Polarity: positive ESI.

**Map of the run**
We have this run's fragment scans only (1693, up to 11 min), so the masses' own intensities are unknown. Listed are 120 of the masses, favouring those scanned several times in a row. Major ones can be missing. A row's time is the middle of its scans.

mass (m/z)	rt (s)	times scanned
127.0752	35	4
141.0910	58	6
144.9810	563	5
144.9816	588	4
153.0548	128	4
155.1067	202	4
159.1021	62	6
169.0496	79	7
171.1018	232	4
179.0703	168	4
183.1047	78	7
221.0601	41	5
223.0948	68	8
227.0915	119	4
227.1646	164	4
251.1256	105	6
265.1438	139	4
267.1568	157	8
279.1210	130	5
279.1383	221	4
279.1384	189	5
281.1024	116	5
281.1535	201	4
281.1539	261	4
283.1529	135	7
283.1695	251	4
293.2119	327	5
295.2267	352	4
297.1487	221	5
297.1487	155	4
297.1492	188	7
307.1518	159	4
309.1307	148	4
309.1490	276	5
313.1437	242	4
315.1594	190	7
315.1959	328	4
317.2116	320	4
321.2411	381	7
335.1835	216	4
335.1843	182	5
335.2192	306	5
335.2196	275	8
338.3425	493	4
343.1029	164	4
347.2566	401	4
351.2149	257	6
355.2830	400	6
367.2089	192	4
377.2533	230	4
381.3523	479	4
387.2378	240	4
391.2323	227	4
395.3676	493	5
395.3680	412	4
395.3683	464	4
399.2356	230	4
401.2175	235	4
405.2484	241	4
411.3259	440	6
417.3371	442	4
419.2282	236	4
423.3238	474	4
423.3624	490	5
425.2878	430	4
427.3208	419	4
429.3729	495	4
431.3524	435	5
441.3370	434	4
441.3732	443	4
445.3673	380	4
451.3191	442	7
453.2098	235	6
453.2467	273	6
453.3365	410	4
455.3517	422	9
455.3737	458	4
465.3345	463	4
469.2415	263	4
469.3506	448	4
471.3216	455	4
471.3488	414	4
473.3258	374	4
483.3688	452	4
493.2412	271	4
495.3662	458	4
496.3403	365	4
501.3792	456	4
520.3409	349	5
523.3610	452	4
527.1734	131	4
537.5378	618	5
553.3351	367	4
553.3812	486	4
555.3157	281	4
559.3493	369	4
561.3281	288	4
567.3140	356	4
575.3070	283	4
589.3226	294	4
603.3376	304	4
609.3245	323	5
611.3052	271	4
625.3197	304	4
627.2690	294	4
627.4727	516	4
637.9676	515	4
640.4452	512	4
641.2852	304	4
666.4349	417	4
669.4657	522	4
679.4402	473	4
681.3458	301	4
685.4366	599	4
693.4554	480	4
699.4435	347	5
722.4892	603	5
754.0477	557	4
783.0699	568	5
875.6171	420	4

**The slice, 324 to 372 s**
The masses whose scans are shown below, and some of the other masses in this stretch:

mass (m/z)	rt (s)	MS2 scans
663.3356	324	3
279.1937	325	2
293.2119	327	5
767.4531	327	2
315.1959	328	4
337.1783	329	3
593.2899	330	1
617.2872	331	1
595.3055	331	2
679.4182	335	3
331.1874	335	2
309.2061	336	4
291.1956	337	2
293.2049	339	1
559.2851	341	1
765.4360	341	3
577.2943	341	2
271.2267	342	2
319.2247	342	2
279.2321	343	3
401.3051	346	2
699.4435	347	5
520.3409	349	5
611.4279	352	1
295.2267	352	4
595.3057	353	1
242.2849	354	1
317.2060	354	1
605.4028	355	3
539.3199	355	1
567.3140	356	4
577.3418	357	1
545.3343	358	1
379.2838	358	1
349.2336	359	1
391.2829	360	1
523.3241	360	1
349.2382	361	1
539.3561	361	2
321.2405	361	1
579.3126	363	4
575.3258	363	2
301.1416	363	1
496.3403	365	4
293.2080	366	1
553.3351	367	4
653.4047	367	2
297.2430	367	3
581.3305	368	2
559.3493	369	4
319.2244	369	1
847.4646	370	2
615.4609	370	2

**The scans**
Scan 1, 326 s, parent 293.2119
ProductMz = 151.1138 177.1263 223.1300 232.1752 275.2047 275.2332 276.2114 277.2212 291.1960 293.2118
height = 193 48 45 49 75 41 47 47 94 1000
Composition C18H29O3+; not identified further. This scan alone may not settle the call.

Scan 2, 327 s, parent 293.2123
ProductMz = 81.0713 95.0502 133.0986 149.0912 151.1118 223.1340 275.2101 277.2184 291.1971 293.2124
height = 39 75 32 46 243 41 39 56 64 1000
Low-mass fragments fit 151.1118 C10H15O+.

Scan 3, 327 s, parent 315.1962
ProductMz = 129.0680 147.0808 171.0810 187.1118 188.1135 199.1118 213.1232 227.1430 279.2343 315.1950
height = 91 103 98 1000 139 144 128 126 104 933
[M+H]+ of C20H26O3; a weak lead is CC(C)c1ccc2c(c1)C(=O)CC1C(C)(C(=O)O)CCCC21C or something close to it. Estimated probability 0.58.
Fragment ions: 147.0808 = C10H11O+ (C10H16O2 lost) | 171.0810 = C12H11O+ (C8H16O2 lost) | 187.1118 = C13H15O+ (C7H12O2 lost) | 199.1118 = C14H15O+ (C6H12O2 lost) | 227.1430 = C16H19O+ (C4H8O2 lost) | 315.1950 = C20H27O3+ precursor
Possible structures for C20H26O3 [M+H]+ (probability): 0.43 CC(C)c1ccc2c(c1)C(=O)CC1C(C)(C(=O)O)CCCC21C | 0.04 CC(C)c1ccc2c(c1)C(=O)C(O)C1C(C)(C=O)CCCC21C | 0.53 other

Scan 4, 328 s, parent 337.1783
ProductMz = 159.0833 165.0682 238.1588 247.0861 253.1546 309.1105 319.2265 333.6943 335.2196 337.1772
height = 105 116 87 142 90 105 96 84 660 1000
Elutes with scan 3, and together they fit one molecule, C20H26O3, as [M+H]+ there and [M+Na]+ here. So this ion is probably C20H26NaO3+.

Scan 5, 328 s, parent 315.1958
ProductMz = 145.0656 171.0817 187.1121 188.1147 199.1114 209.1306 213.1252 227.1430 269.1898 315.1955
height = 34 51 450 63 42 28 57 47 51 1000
[M+H]+ of C20H26O3; probably CC(C)c1ccc2c(c1)C(=O)CC1C(C)(C(=O)O)CCCC21C or a near isomer. This scan alone may not settle the call. Estimated probability 0.70.
Fragment ions: 187.1121 = C13H15O+ (C7H12O2 lost) | 199.1114 = C14H15O+ (C6H12O2 lost) | 227.1430 = C16H19O+ (C4H8O2 lost) | 269.1898 = C19H25O+ (CH2O2 lost) | 315.1955 = C20H27O3+ precursor
Possible structures for C20H26O3 [M+H]+ (probability): 0.38 CC(C)c1ccc2c(c1)C(=O)CC1C(C)(C(=O)O)CCCC21C | 0.04 CC(C)c1ccc2c(c1)C(=O)C(O)C1C(C)(C=O)CCCC21C | 0.58 other

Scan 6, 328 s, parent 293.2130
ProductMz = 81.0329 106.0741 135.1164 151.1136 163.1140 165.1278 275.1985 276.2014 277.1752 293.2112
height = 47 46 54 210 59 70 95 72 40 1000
Low-mass fragments fit 165.1278 C11H17O+.

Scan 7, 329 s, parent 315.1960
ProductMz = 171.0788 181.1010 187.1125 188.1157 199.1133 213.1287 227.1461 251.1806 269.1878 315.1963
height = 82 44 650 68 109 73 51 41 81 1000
Composition C20H27O3+; not identified further. This scan alone may not settle the call.

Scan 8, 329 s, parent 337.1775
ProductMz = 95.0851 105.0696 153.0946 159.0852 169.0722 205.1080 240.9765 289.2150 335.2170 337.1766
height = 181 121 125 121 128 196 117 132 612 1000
Comes out with scan 5, and together they fit one molecule, C20H26O3, as [M+H]+ there and [M+Na]+ here. So this ion is probably C20H26NaO3+.

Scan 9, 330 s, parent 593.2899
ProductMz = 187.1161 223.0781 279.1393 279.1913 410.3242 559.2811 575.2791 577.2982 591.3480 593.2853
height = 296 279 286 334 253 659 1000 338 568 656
Mass differences fit H2O to 575.2791.

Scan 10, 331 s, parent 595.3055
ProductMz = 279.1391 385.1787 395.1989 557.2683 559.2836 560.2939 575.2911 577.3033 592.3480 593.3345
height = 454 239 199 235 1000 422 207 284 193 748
Tentative composition C38H43O6+. This scan alone may not settle the call.

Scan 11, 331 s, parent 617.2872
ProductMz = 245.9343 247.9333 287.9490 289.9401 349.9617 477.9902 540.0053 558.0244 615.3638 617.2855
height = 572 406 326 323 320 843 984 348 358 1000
Tentative composition C38H42NaO6+. This ion alone may not settle the call. Some main peaks are unassigned, so the spectrum may be mixed.

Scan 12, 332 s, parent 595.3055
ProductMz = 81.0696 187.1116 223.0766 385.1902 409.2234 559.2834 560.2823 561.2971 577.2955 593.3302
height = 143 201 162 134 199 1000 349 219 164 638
Tentative composition C38H43O6+. This scan alone may not settle the call.

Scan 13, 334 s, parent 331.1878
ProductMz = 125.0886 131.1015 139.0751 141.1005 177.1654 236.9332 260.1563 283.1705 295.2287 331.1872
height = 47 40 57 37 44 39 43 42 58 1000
Tentative composition C18H28NaO4+.

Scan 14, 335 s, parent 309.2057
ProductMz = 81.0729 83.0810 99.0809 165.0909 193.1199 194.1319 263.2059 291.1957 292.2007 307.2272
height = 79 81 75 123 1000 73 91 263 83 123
Composition C18H29O4+; not identified further. Some main peaks are unassigned, so the spectrum may be mixed.

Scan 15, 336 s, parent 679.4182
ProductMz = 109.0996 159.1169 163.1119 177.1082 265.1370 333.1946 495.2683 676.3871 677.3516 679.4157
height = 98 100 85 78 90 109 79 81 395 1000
Tentative composition C39H60NaO8+. This scan alone may not settle the call.

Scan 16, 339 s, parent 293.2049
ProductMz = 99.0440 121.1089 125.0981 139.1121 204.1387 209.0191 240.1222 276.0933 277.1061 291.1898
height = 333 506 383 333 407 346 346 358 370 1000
No confident match or formula.

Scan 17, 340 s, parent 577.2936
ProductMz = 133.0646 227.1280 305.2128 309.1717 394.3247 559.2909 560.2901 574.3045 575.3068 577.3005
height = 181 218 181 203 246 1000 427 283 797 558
No annotation.

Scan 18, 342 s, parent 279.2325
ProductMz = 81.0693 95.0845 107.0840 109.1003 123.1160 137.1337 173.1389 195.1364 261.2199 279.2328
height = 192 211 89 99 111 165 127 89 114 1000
Composition C18H31O2+; not identified further.

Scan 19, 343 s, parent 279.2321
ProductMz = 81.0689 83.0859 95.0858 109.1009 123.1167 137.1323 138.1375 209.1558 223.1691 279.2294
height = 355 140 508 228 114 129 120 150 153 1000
Mass differences fit C4H8 to 223.1691. Low-mass fragments fit 137.1323 C10H17+, 123.1167 C9H15+, 109.1009 C8H13+, 95.0858 C7H11+, 83.0859 C6H11+.

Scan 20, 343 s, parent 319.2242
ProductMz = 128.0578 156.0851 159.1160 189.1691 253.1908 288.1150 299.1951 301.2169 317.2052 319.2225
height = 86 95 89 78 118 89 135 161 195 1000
Tentative composition C18H32NaO3+.

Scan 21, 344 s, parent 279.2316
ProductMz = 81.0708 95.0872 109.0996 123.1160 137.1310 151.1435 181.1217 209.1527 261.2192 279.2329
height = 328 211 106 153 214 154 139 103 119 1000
Composition C18H31O2+; not identified further.

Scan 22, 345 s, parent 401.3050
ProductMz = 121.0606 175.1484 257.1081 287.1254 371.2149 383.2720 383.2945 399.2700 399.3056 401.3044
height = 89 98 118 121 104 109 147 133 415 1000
Tentative composition C26H41O3+.

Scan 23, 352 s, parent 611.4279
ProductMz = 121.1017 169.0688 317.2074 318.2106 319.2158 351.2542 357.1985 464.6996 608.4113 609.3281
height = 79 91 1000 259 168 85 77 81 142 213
Likely formula C18H30O3 ([2M+Na]+, ion C36H60NaO6+). This ion alone may not settle the call. Estimated probability 0.89.
Fragment ions: 121.1017 = C9H13+ | 317.2074 = C18H30NaO3+

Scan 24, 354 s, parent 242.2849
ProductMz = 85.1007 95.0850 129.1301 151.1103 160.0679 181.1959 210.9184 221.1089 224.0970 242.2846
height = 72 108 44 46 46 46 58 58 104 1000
Tentative composition C16H36N+.

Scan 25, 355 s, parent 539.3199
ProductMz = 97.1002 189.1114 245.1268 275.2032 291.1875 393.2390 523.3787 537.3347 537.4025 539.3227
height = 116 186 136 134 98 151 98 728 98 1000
Tentative composition C26H49N2NaO6P+. This ion alone may not settle the call.

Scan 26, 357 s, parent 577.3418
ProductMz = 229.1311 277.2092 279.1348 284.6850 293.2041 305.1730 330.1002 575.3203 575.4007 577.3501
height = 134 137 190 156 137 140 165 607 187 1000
Unknown.

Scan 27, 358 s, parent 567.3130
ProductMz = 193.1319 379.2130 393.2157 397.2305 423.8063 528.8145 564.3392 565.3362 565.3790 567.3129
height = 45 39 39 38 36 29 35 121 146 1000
Composition C28H48NaO10+; not identified further. This ion alone may not settle the call.

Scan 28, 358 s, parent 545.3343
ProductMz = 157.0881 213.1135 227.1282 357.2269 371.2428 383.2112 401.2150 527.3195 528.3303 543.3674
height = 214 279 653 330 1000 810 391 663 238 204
Tentative composition C28H49O10+.
Fragment ions: 227.1282 = C12H19O4+ | 357.2269 = C19H33O6+ (C9H16O4 lost) | 371.2428 = C20H35O6+ (C8H14O4 lost) | 401.2150 = C20H33O8+ (C8H16O2 lost) | 527.3195 = C28H47O9+ (H2O lost) | 528.3303 = C28H48O9+•

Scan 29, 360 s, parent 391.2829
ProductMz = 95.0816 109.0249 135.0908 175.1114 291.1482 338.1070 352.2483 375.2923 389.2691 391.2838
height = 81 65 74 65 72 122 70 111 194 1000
Low-mass fragments fit 135.0908 C8H11N2+.

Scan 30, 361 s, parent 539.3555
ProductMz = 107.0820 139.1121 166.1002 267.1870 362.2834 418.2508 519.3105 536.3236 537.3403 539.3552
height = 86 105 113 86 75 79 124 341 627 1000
Low-mass fragments fit 139.1121 C9H15O+.

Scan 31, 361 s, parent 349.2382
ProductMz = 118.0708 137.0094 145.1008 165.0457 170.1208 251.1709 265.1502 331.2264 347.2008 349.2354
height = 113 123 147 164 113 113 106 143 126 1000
Tentative composition C21H33O4+.

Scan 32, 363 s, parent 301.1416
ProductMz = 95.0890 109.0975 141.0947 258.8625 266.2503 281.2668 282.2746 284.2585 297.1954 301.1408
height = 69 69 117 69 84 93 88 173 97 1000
Tentative composition C16H22NaO4+. This scan alone may not settle the call.

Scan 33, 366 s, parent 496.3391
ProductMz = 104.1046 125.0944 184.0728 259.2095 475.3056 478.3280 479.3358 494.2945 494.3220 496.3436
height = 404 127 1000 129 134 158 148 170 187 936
Mass differences fit H2O to 478.3280.

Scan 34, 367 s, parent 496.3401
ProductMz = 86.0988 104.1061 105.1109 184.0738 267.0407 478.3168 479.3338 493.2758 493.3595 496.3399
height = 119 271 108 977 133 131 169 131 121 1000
Lipid: LPC 16:0 (C24H50NO7P, [M+H]+).
Fragment ions: 104.1061 = C5H14NO+ | 184.0738 = C5H15NO4P+ | 496.3399 = C24H51NO7P+ precursor

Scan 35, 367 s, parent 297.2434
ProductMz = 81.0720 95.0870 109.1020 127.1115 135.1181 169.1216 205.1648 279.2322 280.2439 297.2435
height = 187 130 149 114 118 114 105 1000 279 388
Composition C18H33O3+; not identified further. Estimated probability 0.98.
Fragment ions: 127.1115 = C8H15O+ (C10H18O2 lost) | 169.1216 = C10H17O2+ (C8H16O lost) | 279.2322 = C18H31O2+ (H2O lost) | 297.2435 = C18H33O3+ precursor

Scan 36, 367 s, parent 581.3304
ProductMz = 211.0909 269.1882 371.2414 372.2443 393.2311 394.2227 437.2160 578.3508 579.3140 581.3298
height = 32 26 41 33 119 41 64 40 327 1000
Composition C29H50NaO10+; not identified further. This scan alone may not settle the call.

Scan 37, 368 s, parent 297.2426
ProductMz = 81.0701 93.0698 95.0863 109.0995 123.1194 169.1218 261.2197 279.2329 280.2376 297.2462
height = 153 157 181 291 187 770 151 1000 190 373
Composition C18H33O3+; not identified further. This scan alone may not settle the call.

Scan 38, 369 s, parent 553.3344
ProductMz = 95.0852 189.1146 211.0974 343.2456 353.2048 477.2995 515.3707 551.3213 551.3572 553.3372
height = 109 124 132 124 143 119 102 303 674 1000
Tentative composition C30H49O9+. This scan alone may not settle the call.

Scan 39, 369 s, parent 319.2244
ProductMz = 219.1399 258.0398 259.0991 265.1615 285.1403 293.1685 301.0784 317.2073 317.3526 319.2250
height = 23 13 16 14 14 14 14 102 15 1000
Composition C18H32NaO3+; not identified further. This ion alone may not settle the call.

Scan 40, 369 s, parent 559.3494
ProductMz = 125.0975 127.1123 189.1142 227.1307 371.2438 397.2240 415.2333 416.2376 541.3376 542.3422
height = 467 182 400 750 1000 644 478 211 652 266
Tentative composition C29H51O10+. This scan alone may not settle the call.

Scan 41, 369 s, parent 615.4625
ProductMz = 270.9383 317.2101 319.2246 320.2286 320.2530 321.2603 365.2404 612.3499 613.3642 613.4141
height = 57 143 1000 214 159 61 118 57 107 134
Tentative composition C36H64NaO6+. This scan alone may not settle the call. Estimated probability 0.80.
Fragment ions: 317.2101 = C20H29O3+ | 319.2246 = C18H32NaO3+

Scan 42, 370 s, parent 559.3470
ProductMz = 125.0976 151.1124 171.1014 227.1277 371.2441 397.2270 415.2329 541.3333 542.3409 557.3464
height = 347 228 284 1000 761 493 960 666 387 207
Tentative composition C29H51O10+. This scan alone may not settle the call.

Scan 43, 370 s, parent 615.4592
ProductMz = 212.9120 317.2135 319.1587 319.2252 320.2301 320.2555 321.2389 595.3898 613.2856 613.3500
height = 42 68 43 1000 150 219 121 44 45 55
Tentative composition C36H64NaO6+. Estimated probability 0.60.
Fragment ions: 321.2389 = C18H34NaO3+

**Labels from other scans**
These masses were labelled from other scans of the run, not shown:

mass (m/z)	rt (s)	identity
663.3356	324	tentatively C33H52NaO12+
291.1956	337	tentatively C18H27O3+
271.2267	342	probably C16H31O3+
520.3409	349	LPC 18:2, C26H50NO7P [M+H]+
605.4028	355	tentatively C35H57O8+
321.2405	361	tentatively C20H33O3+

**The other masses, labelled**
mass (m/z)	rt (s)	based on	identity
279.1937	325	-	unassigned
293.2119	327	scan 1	probably C18H29O3+
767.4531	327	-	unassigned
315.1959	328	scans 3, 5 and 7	likely CC(C)c1ccc2c(c1)C(=O)CC1C(C)(C(=O)O)CCCC21C or an isomer, C20H26O3 [M+H]+
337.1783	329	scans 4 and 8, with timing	probably [M+Na]+ of the molecule that gives 315.1959 (likely CC(C)c1ccc2c(c1)C(=O)CC1C(C)(C(=O)O)CCCC21C or an isomer)
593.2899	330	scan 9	unassigned
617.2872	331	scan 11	tentatively C38H42NaO6+ (the spectrum may be mixed)
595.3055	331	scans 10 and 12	tentatively C38H43O6+
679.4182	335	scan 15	tentatively C39H60NaO8+
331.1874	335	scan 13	tentatively C18H28NaO4+
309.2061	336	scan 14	probably C18H29O4+ (the spectrum may be mixed)
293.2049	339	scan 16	unassigned
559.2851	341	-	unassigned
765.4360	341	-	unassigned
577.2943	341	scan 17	unassigned
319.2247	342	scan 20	tentatively C18H32NaO3+
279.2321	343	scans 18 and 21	probably C18H31O2+
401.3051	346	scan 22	tentatively C26H41O3+
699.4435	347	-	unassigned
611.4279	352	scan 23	probably C18H30O3 [2M+Na]+
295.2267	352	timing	probably [M+H]+ of the molecule that gives 611.4279 (C18H30O3)
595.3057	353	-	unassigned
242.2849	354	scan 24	tentatively C16H36N+
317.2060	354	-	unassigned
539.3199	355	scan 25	tentatively C26H49N2NaO6P+
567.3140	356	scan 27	probably C28H48NaO10+
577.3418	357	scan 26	unassigned
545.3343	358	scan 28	tentatively C28H49O10+
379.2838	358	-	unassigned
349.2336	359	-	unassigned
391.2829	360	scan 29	unassigned
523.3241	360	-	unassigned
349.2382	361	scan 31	tentatively C21H33O4+
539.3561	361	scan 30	unassigned
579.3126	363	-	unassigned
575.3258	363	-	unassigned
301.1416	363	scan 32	tentatively C16H22NaO4+
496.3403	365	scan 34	LPC 16:0, C24H50NO7P [M+H]+
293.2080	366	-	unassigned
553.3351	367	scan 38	tentatively C30H49O9+
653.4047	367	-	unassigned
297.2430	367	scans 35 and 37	C18H33O3+
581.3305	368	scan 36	probably C29H50NaO10+
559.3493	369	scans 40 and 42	tentatively C29H51O10+
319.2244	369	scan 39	probably C18H32NaO3+
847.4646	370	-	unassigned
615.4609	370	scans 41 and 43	tentatively C36H64NaO6+

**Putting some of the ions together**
- At 328 s, 2 masses probably come from one molecule, likely CC(C)c1ccc2c(c1)C(=O)CC1C(C)(C(=O)O)CCCC21C or an isomer (C20H26O3): 315.1959 [M+H]+ and 337.1783 [M+Na]+.
- At 352 s, 2 masses probably come from one molecule, C18H30O3: 611.4279 [2M+Na]+ and 295.2267 [M+H]+.